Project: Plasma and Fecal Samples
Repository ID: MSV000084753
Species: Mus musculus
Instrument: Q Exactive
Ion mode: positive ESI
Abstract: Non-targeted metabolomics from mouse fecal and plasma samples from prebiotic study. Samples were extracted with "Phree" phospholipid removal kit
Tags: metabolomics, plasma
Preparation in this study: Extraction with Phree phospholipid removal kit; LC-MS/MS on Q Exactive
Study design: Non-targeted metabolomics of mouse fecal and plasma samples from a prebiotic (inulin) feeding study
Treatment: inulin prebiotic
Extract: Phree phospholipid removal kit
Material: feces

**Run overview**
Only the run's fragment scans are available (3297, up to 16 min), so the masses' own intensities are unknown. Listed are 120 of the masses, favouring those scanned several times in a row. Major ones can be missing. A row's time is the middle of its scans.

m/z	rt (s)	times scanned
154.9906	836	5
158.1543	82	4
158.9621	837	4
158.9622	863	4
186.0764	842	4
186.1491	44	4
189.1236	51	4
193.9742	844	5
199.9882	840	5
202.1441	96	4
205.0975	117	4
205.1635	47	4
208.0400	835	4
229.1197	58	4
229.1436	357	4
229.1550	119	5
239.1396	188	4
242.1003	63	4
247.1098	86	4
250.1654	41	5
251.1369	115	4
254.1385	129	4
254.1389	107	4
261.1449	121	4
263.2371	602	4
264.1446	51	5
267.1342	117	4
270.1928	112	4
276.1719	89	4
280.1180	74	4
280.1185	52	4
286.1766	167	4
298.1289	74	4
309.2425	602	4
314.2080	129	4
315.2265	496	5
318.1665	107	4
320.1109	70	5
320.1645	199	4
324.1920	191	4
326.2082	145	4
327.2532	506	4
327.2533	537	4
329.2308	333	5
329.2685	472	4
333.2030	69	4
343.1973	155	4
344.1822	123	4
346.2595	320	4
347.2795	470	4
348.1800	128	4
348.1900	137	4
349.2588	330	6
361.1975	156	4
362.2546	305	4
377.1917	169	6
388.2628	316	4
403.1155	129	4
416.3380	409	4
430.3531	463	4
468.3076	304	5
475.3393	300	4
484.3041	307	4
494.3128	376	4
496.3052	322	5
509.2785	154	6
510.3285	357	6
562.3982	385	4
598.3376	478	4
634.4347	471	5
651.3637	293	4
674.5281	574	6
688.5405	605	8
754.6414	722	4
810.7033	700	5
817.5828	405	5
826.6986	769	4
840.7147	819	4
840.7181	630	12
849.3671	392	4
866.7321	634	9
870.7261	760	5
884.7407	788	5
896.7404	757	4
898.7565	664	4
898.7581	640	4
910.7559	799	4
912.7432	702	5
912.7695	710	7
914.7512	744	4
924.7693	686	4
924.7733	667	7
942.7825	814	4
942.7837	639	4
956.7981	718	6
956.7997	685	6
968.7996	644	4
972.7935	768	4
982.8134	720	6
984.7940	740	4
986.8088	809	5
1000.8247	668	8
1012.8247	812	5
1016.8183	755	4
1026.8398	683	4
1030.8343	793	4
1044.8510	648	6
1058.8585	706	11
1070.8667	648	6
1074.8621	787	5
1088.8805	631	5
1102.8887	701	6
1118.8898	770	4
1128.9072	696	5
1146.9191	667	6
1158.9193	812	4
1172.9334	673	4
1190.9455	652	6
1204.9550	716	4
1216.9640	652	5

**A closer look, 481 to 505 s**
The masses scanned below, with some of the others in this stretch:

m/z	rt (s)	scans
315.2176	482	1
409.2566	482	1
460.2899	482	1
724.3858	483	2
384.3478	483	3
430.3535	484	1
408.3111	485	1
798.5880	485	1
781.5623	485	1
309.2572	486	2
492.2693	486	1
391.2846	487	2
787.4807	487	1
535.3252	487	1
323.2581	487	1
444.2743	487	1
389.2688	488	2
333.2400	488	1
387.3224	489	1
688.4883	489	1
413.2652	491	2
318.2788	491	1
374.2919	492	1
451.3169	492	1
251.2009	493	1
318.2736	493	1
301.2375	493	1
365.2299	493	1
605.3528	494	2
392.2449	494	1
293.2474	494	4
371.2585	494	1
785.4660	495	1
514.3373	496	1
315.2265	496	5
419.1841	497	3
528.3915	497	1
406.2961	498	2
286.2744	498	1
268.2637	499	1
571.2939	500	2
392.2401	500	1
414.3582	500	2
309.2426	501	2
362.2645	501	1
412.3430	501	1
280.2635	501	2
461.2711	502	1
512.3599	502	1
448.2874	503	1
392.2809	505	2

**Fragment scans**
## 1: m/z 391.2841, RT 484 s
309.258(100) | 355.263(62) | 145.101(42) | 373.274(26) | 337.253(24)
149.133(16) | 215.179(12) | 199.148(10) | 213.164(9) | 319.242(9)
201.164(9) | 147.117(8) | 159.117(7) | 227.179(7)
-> [M+H]+, C24H38O4, OC(=O)CCC(C)C1CCC2C3CCC4CC(O)CCC4(C)C3CC(=O)C12C, 12-Ketolithocholic acid [level 2]. Compound class: Lipids and lipid-like molecules > Steroids and steroid derivatives.
Peaks: 373.274 = C24H37O3+ (loss of H2O); 355.263 = C24H35O2+ (loss of 2 H2O); 337.253 = C24H33O+ (loss of 3 H2O); 319.242 = C24H31+; 309.258 = C23H33+; 227.179 = C17H23+; 215.179 = C16H23+; 213.164 = C16H21+; 201.164 = C15H21+; 199.148 = C15H19+; 159.117 = C12H15+; 149.133 = C11H17+; 147.117 = C11H15+; 145.101 = C11H13+

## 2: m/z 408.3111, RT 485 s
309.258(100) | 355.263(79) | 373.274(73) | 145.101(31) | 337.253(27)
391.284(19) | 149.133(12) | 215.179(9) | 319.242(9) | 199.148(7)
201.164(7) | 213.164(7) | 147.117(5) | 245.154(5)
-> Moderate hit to 12-Ketolithocholic acid, CC(CCC(=O)O)C1CCC2C3CCC4CC(O)CCC4(C)C3CC(=O)C12C; C24H38O4 as [M+NH4]+. The formula is firmer than the structure. Compound class: Steroids and steroid derivatives.
Peaks: 391.284 = C24H39O4+ (loss of NH3); 373.274 = C24H37O3+ (loss of H2O + NH3); 355.263 = C24H35O2+ (loss of 2 H2O + NH3); 337.253 = C24H33O+; 309.258 = C23H33+; 215.179 = C16H23+; 213.164 = C16H21+; 201.164 = C15H21+; 199.148 = C15H19+; 149.133 = C11H17+; 147.117 = C11H15+; 145.101 = C11H13+

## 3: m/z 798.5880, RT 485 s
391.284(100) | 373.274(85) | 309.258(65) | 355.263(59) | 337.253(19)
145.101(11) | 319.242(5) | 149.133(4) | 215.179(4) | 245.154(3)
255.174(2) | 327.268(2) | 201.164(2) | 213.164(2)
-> Elutes with scan 2, and the two masses fit one molecule, C24H38O4, as [M+NH4]+ there and [2M+NH4]+ here. [2M+NH4]+ of C24H38O4; probably 12-Ketolithocholic acid, CC(CCC(=O)O)C1CCC2C3CCC4CC(O)CCC4(C)C3CC(=O)C12C or a near isomer. (p = 0.78). Likely class: Steroids and steroid derivatives. This ion alone may not settle the call.
Peaks: 391.284 = C24H39O4+; 373.274 = C24H37O3+; 355.263 = C24H35O2+; 337.253 = C24H33O+; 319.242 = C24H31+; 309.258 = C23H33+; 215.179 = C16H23+; 149.133 = C11H17+; 145.101 = C11H13+

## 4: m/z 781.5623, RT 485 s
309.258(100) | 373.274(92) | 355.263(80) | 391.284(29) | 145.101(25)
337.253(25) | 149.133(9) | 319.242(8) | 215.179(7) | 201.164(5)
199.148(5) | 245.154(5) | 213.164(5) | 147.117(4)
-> Elutes with scan 3, and together they fit one molecule, C24H38O4, as [2M+NH4]+ there and [2M+H]+ here. That would make the ion C48H77O8+.
Peaks: 391.284 = C24H39O4+; 373.274 = C24H37O3+; 355.263 = C24H35O2+; 337.253 = C24H33O+; 319.242 = C24H31+; 309.258 = C23H33+; 245.154 = C16H21O2+; 215.179 = C16H23+; 213.164 = C16H21+; 201.164 = C15H21+; 199.148 = C15H19+; 149.133 = C11H17+; 147.117 = C11H15+; 145.101 = C11H13+

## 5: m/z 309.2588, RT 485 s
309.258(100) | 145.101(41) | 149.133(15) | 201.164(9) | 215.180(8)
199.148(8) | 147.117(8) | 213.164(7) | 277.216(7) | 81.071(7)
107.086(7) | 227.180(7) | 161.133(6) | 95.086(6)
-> Ion formula C23H33+; adduct and structure open. Possibly formed in the source. (p = 0.98).
Peaks: 309.258 = C23H33+ (precursor); 227.180 = C17H23+ (loss of C6H10); 215.180 = C16H23+ (loss of C7H10); 213.164 = C16H21+ (loss of C7H12); 201.164 = C15H21+; 199.148 = C15H19+; 161.133 = C12H17+; 149.133 = C11H17+; 147.117 = C11H15+; 145.101 = C11H13+; 107.086 = C8H11+; 95.086 = C7H11+; 81.071 = C6H9+

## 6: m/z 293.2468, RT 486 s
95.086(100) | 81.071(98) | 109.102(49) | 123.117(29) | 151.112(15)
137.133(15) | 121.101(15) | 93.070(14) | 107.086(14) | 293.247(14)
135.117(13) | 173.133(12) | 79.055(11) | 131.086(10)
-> Likely formula C19H32O2 ([M+H]+, ion C19H33O2+). (p = 0.93). Likely class: Fatty Acyls.
Peaks: 293.247 = C19H33O2+ (precursor); 151.112 = C10H15O+; 137.133 = C10H17+; 135.117 = C10H15+; 131.086 = C10H11+; 123.117 = C9H15+; 121.101 = C9H13+; 109.102 = C8H13+; 107.086 = C8H11+; 95.086 = C7H11+; 93.070 = C7H9+; 81.071 = C6H9+; 79.055 = C6H7+

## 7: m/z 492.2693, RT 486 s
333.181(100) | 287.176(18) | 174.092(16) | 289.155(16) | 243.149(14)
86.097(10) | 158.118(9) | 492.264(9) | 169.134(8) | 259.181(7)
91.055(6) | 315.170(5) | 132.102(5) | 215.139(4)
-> Best ion formula, uncertain: C25H38N3O7+. (p = 0.52).
Peaks: 333.181 = C18H25N2O4+; 315.170 = C18H23N2O3+; 289.155 = C16H21N2O3+; 287.176 = C17H23N2O2+; 259.181 = C16H23N2O+; 243.149 = C15H19N2O+; 215.139 = C10H19N2O3+; 174.092 = C11H12NO+; 169.134 = C9H17N2O+; 158.118 = C8H16NO2+; 132.102 = C6H14NO2+; 91.055 = C7H7+; 86.097 = C5H12N+

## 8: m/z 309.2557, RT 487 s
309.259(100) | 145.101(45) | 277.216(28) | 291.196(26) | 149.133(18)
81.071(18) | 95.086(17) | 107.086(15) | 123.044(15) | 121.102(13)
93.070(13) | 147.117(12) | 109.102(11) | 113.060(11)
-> Fragments with one fitting formula: 149.133 C11H17+, 147.117 C11H15+, 145.101 C11H13+, 123.044 C7H7O2+, 121.102 C9H13+, 113.060 C6H9O2+, 109.102 C8H13+, 107.086 C8H11+, 95.086 C7H11+, 93.070 C7H9+, 81.071 C6H9+. Formula: undetermined. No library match.

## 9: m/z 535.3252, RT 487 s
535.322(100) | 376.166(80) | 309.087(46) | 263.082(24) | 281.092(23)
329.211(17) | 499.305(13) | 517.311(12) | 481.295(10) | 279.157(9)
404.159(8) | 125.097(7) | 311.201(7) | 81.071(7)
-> Precursor loses 2 H2O to 499.305, 3 H2O to 481.295. Fragments with one fitting formula: 125.097 C8H13O+, 81.071 C6H9+. Formula: undetermined. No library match.

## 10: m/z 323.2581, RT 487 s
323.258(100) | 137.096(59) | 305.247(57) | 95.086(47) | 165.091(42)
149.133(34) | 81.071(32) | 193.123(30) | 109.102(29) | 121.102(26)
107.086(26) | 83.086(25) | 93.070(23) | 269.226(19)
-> Ion formula C20H35O3+; adduct and structure open. (p = 1.00).
Peaks: 323.258 = C20H35O3+ (precursor); 305.247 = C20H33O2+ (loss of H2O); 269.226 = C20H29+ (loss of 3 H2O); 193.123 = C12H17O2+; 165.091 = C10H13O2+; 149.133 = C11H17+; 137.096 = C9H13O+; 121.102 = C9H13+; 109.102 = C8H13+; 107.086 = C8H11+; 95.086 = C7H11+; 93.070 = C7H9+; 83.086 = C6H11+; 81.071 = C6H9+

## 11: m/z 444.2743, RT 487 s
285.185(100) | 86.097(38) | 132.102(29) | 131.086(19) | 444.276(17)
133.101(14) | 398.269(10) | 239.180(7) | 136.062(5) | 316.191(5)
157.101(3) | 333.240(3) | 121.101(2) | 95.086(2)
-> Likely formula C26H37NO5 ([M+H]+, ion C26H38NO5+). (p = 0.86). Likely class: Prenol lipids.
Chance of each structure for C26H37NO5 [M+H]+: 10% CCC(C)C(NC(=O)C(C)c1ccc2c(c1)CCC1C(C)(C(=O)O)CCCC21C)C(=O)O (in silico); 90% none of these
Peaks: 444.276 = C26H38NO5+ (precursor); 398.269 = C25H36NO3+ (loss of CH2O2); 316.191 = C19H26NO3+; 285.185 = C19H25O2+; 239.180 = C18H23+; 133.101 = C10H13+; 132.102 = C6H14NO2+; 131.086 = C10H11+; 86.097 = C5H12N+

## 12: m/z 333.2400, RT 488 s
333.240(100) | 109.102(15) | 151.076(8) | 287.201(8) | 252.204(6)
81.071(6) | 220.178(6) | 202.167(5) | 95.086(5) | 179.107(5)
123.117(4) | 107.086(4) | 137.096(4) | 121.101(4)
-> Fragments with one fitting formula: 123.117 C9H15+, 121.101 C9H13+, 109.102 C8H13+, 107.086 C8H11+, 95.086 C7H11+, 81.071 C6H9+. Formula: undetermined. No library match.

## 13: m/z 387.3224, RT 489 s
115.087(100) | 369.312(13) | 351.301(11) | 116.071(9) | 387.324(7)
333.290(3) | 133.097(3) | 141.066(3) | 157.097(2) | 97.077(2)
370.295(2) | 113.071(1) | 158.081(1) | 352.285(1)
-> [M+H]+ of C21H42N2O4; a weak lead is 3-hydroxyhexadecanoyl ornithine, CCCCCCCCCCCCCC(O)CC(=O)NC(CCCN)C(=O)O or something close to it. (p = 0.62). Likely class: Carboxylic acids and derivatives.
Peaks: 387.324 = C21H43N2O4+ (precursor); 369.312 = C21H41N2O3+ (loss of H2O); 351.301 = C21H39N2O2+ (loss of 2 H2O); 116.071 = C5H10NO2+; 115.087 = C5H11N2O+

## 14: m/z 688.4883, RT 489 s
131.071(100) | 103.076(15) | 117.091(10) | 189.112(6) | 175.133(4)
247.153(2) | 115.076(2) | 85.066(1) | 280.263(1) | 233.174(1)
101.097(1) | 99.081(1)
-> Likely formula C33H66O13 ([M+NH4]+, ion C33H70NO13+). (p = 0.98).
Chance of each structure for C33H66O13 [M+NH4]+: 12% CC(O)COC(C)COC(C)COC(C)COC(C)COC(C)COC(C)COC(C)COC(C)COC(C)COC(C)C(=O)O (in silico); 6% CC(O)COC(C)COC(C)COC(C)COC(C)COC(C)COC(C)COC(C)COC(C)COC(C)COCCC(=O)O; 82% none of these
Peaks: 189.112 = C9H17O4+; 131.071 = C6H11O3+; 117.091 = C6H13O2+; 103.076 = C5H11O2+

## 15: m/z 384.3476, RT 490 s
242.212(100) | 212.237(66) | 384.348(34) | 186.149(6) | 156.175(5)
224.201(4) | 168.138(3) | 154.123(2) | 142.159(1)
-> Ion formula C23H46NO3+; adduct and structure open. (p = 0.96).
Chance of each structure for C23H45NO3 [M]+: 10% 1-carboxybutyl-[(Z)-2-hydroxyoct-2-enyl]-dipentylazanium, CCCCCC=C(O)C[N+](CCCCC)(CCCCC)C(CCC)C(=O)[O-]; 90% none of these
Peaks: 384.348 = C23H46NO3+ (precursor); 242.212 = C14H28NO2+; 212.237 = C14H30N+; 186.149 = C10H20NO2+; 156.175 = C10H22N+

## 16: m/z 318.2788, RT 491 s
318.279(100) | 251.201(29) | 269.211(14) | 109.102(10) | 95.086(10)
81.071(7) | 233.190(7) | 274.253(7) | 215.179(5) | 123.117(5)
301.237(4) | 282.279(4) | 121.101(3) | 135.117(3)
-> Best ion formula, uncertain: C21H36NO+. (p = 0.84).
Chance of each structure for C21H35NO [M+H]+: 21% Funtumine, CC(=O)C1CCC2C3CCC4CC(N)CCC4(C)C3CCC12C; 7% CC(N)C1CCC2C3CC=C4CC(O)CCC4(C)C3CCC12C; 6% CC(O)C1CCC2C3C=CC4CC(N)CCC4(C)C3CCC12C; 4% CC(O)C1CCC2C3CC=C4CC(N)CCC4(C)C3CCC12C; 62% none of these
Peaks: 318.279 = C21H36NO+ (precursor); 274.253 = C19H32N+ (loss of C2H4O); 233.190 = C16H25O+ (loss of C5H11N); 215.179 = C16H23+; 135.117 = C10H15+; 123.117 = C9H15+; 121.101 = C9H13+; 109.102 = C8H13+; 95.086 = C7H11+; 81.071 = C6H9+

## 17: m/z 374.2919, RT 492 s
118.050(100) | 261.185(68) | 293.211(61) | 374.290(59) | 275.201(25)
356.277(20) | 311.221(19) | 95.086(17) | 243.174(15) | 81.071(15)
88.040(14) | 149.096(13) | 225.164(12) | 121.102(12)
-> Best ion formula, uncertain: C20H40NO5+. (p = 0.63).
Peaks: 374.290 = C20H40NO5+ (precursor); 311.221 = C18H31O4+; 293.211 = C18H29O3+; 275.201 = C18H27O2+; 261.185 = C17H25O2+; 243.174 = C17H23O+; 149.096 = C10H13O+; 121.102 = C9H13+; 118.050 = C4H8NO3+; 95.086 = C7H11+; 88.040 = C3H6NO2+; 81.071 = C6H9+

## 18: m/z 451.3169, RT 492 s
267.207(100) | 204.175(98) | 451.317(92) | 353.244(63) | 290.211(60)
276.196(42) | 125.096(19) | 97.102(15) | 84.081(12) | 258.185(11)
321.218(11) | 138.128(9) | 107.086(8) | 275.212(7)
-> Likely formula C25H42N2O5 ([M+H]+, ion C25H43N2O5+). (p = 0.74).
Peaks: 451.317 = C25H43N2O5+ (precursor); 353.244 = C19H33N2O4+ (loss of C6H10O); 321.218 = C18H29N2O3+; 290.211 = C18H28NO2+; 276.196 = C17H26NO2+; 275.212 = C17H27N2O+; 267.207 = C15H27N2O2+; 258.185 = C17H24NO+; 204.175 = C14H22N+; 138.128 = C9H16N+; 125.096 = C8H13O+; 107.086 = C8H11+; 97.102 = C7H13+; 84.081 = C5H10N+

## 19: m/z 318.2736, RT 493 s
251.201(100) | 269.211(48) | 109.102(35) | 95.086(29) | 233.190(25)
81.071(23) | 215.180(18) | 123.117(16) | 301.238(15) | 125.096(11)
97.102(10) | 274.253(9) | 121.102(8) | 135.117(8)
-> Fragments with one fitting formula: 109.102 C8H13+, 97.102 C7H13+, 95.086 C7H11+, 81.071 C6H9+. Formula: undetermined. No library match.

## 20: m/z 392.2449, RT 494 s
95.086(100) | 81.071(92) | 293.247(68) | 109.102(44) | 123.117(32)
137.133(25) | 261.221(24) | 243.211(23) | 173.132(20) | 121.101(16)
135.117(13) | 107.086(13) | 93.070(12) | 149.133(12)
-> Likely formula C19H34O5S ([M+NH4]+, ion C19H38NO5S+). (p = 0.75).
Peaks: 293.247 = C19H33O2+; 261.221 = C18H29O+; 243.211 = C18H27+; 173.132 = C13H17+; 149.133 = C11H17+; 137.133 = C10H17+; 135.117 = C10H15+; 123.117 = C9H15+; 121.101 = C9H13+; 109.102 = C8H13+; 107.086 = C8H11+; 95.086 = C7H11+; 93.070 = C7H9+; 81.071 = C6H9+

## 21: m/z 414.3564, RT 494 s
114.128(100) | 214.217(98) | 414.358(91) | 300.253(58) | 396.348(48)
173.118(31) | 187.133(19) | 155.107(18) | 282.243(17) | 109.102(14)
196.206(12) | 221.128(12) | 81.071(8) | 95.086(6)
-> Ion formula C24H48NO4+; adduct and structure open. (p = 0.96).
Peaks: 414.358 = C24H48NO4+ (precursor); 396.348 = C24H46NO3+ (loss of H2O); 300.253 = C17H34NO3+; 282.243 = C17H32NO2+; 214.217 = C13H28NO+; 196.206 = C13H26N+; 187.133 = C10H19O3+; 173.118 = C9H17O3+; 155.107 = C9H15O2+; 114.128 = C7H16N+; 109.102 = C8H13+; 95.086 = C7H11+; 81.071 = C6H9+

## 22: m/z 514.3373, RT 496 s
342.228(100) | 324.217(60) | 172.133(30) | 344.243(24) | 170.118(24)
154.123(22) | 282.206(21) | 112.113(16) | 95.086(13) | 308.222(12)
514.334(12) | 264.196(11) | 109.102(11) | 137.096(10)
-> Candidate ion formulas, none certain: C27H48NO8+ 0.76. Assuming C27H48NO8+: assigned product ions: 344.243 C18H34NO5+, 342.228 C18H32NO5+, 324.217 C18H30NO4+, 308.222 C18H30NO3+, 282.206 C16H28NO3+, 264.196 C16H26NO2+, 172.133 C9H18NO2+, 170.118 C9H16NO2+, 154.123 C9H16NO+, 137.096 C9H13O+, 112.113 C7H14N+, 109.102 C8H13+, 95.086 C7H11+. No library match.

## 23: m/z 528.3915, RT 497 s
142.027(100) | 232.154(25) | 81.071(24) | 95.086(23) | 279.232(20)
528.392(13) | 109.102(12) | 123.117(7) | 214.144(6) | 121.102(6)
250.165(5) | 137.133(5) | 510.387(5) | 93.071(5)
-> Fragments with one fitting formula: 137.133 C10H17+, 123.117 C9H15+, 121.102 C9H13+, 109.102 C8H13+, 95.086 C7H11+, 81.071 C6H9+. Formula: undetermined. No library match.

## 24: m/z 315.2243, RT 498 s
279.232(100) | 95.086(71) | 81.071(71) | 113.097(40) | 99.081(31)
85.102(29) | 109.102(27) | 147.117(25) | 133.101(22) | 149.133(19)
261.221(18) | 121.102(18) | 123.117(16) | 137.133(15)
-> Fragments with one fitting formula: 113.097 C7H13O+, 109.102 C8H13+, 99.081 C6H11O+, 95.086 C7H11+, 85.102 C6H13+, 81.071 C6H9+. Formula: undetermined. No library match.

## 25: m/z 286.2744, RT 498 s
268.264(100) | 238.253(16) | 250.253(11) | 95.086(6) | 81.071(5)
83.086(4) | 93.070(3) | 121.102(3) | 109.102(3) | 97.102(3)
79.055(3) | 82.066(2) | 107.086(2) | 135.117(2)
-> Likely formula C17H35NO2 ([M+H]+, ion C17H36NO2+). (p = 1.00). Likely class: Organooxygen compounds.
Peaks: 268.264 = C17H34NO+ (loss of H2O); 250.253 = C17H32N+ (loss of 2 H2O); 238.253 = C16H32N+ (loss of CH4O2); 95.086 = C7H11+; 81.071 = C6H9+

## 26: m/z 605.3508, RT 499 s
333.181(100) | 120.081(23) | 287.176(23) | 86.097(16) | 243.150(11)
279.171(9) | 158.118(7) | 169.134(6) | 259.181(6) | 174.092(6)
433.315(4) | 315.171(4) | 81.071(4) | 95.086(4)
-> Best ion formula, uncertain: C31H49N4O8+. (p = 0.59).
Peaks: 333.181 = C18H25N2O4+; 315.171 = C18H23N2O3+; 287.176 = C17H23N2O2+; 279.171 = C15H23N2O3+; 259.181 = C16H23N2O+; 243.150 = C15H19N2O+; 174.092 = C11H12NO+; 169.134 = C9H17N2O+; 158.118 = C8H16NO2+; 120.081 = C8H10N+; 86.097 = C5H12N+

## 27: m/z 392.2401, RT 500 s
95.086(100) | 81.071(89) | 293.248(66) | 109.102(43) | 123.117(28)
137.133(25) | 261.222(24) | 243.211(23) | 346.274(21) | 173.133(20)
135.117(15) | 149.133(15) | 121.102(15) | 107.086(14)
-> Fragments with one fitting formula: 173.133 C13H17+, 149.133 C11H17+, 137.133 C10H17+, 135.117 C10H15+, 123.117 C9H15+, 121.102 C9H13+, 109.102 C8H13+, 107.086 C8H11+, 95.086 C7H11+, 81.071 C6H9+. Formula: undetermined. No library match.

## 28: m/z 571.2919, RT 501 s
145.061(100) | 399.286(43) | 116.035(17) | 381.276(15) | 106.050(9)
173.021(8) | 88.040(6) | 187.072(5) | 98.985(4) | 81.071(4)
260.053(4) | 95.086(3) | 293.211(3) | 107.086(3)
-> Fragments with one fitting formula: 145.061 C5H9N2O3+, 116.035 C4H6NO3+, 106.050 C3H8NO3+, 88.040 C3H6NO2+. Formula: undetermined. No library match.

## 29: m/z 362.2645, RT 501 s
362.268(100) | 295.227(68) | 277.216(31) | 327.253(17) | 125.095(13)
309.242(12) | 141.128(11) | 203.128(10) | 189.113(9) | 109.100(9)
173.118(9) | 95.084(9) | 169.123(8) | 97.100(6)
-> Candidate ion formulas, none certain: C17H36N3O5+ 0.20. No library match.

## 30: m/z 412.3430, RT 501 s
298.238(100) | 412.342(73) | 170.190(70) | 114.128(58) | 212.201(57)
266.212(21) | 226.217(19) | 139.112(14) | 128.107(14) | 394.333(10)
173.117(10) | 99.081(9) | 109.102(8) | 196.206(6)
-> The ion is best explained as C24H46NO4+.
Peaks: 412.342 = C24H46NO4+ (precursor); 394.333 = C24H44NO3+ (loss of H2O); 298.238 = C17H32NO3+; 266.212 = C16H28NO2+; 226.217 = C14H28NO+; 212.201 = C13H26NO+; 196.206 = C13H26N+; 173.117 = C9H17O3+; 170.190 = C11H24N+; 139.112 = C9H15O+; 128.107 = C7H14NO+; 114.128 = C7H16N+; 109.102 = C8H13+; 99.081 = C6H11O+

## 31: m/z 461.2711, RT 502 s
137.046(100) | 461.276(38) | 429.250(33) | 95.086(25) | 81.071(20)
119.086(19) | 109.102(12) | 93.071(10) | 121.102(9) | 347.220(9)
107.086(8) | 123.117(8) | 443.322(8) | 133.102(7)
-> Fragments with one fitting formula: 133.102 C10H13+, 123.117 C9H15+, 121.102 C9H13+, 119.086 C9H11+, 109.102 C8H13+, 107.086 C8H11+, 95.086 C7H11+, 93.071 C7H9+, 81.071 C6H9+. Formula: undetermined. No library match.

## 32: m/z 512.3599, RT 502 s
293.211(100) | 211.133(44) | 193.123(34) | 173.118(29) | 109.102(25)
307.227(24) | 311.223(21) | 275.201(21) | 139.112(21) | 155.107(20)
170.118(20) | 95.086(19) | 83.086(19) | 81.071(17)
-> Candidate ion formulas, none certain: C28H50NO7+ 0.54. Assuming C28H50NO7+: assigned ions: 311.223 C18H31O4+, 307.227 C19H31O3+, 293.211 C18H29O3+, 275.201 C18H27O2+, 211.133 C12H19O3+, 193.123 C12H17O2+, 173.118 C9H17O3+, 170.118 C9H16NO2+, 155.107 C9H15O2+, 139.112 C9H15O+, 109.102 C8H13+, 95.086 C7H11+, 83.086 C6H11+, 81.071 C6H9+. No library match.

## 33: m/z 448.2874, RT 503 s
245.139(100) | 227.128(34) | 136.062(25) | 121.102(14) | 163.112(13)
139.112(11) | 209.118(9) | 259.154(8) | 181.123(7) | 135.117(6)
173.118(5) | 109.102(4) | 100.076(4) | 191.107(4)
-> Fragments with one fitting formula: 135.117 C10H15+, 121.102 C9H13+. Formula: undetermined. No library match.

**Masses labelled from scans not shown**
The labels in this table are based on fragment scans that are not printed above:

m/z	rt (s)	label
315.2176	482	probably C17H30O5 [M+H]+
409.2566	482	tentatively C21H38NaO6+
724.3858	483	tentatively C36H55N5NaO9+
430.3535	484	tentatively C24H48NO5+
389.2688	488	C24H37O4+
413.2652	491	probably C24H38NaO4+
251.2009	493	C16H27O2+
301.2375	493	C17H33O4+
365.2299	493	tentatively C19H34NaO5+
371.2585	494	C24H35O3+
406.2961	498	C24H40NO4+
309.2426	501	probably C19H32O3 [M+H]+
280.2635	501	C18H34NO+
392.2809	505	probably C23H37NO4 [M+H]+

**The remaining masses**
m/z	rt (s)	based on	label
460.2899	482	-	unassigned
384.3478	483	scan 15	C23H46NO3+
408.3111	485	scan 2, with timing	probably [M+NH4]+ of the molecule that gives 798.5880 (likely 12-Ketolithocholic acid or an isomer)
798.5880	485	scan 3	likely 12-Ketolithocholic acid or an isomer, C24H38O4 [2M+NH4]+
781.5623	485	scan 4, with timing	probably [2M+H]+ of the molecule that gives 798.5880 (likely 12-Ketolithocholic acid or an isomer)
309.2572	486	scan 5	probably C23H33+
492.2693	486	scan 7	tentatively C25H38N3O7+
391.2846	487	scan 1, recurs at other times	putatively 12-Ketolithocholic acid, C24H38O4 [M+H]+ (perhaps background, or a peak's tail)
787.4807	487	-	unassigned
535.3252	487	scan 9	unassigned
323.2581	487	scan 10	C20H35O3+
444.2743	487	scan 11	probably C26H37NO5 [M+H]+
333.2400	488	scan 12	unassigned
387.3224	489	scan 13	tentatively 3-hydroxyhexadecanoyl ornithine or an isomer, C21H42N2O4 [M+H]+
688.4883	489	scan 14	probably C33H66O13 [M+NH4]+
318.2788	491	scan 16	tentatively C21H36NO+
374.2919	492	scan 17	tentatively C20H40NO5+
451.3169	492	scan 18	probably C25H42N2O5 [M+H]+
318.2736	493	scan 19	unassigned
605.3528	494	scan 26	tentatively C31H49N4O8+
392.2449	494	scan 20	probably C19H34O5S [M+NH4]+
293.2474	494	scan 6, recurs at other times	probably C19H32O2 [M+H]+ (perhaps background, or a peak's tail)
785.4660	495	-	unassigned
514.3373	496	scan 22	unassigned
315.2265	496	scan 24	unassigned
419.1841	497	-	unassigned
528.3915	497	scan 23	unassigned
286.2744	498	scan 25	probably C17H35NO2 [M+H]+
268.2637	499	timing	probably [M+H-H2O]+ of the molecule that gives 286.2744 (C17H35NO2)
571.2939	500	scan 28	unassigned
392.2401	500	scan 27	unassigned
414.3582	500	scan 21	C24H48NO4+
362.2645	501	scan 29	unassigned
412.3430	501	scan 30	C24H46NO4+
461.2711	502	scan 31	unassigned
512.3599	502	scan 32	unassigned
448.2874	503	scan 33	unassigned

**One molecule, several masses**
- At 485 s, 3 masses probably come from one molecule, likely 12-Ketolithocholic acid or an isomer (C24H38O4): 798.5880 [2M+NH4]+, 408.3111 [M+NH4]+ and 781.5623 [2M+H]+.
- At 498 s, 2 masses probably come from one molecule, C17H35NO2: 286.2744 [M+H]+ and 268.2637 [M+H-H2O]+.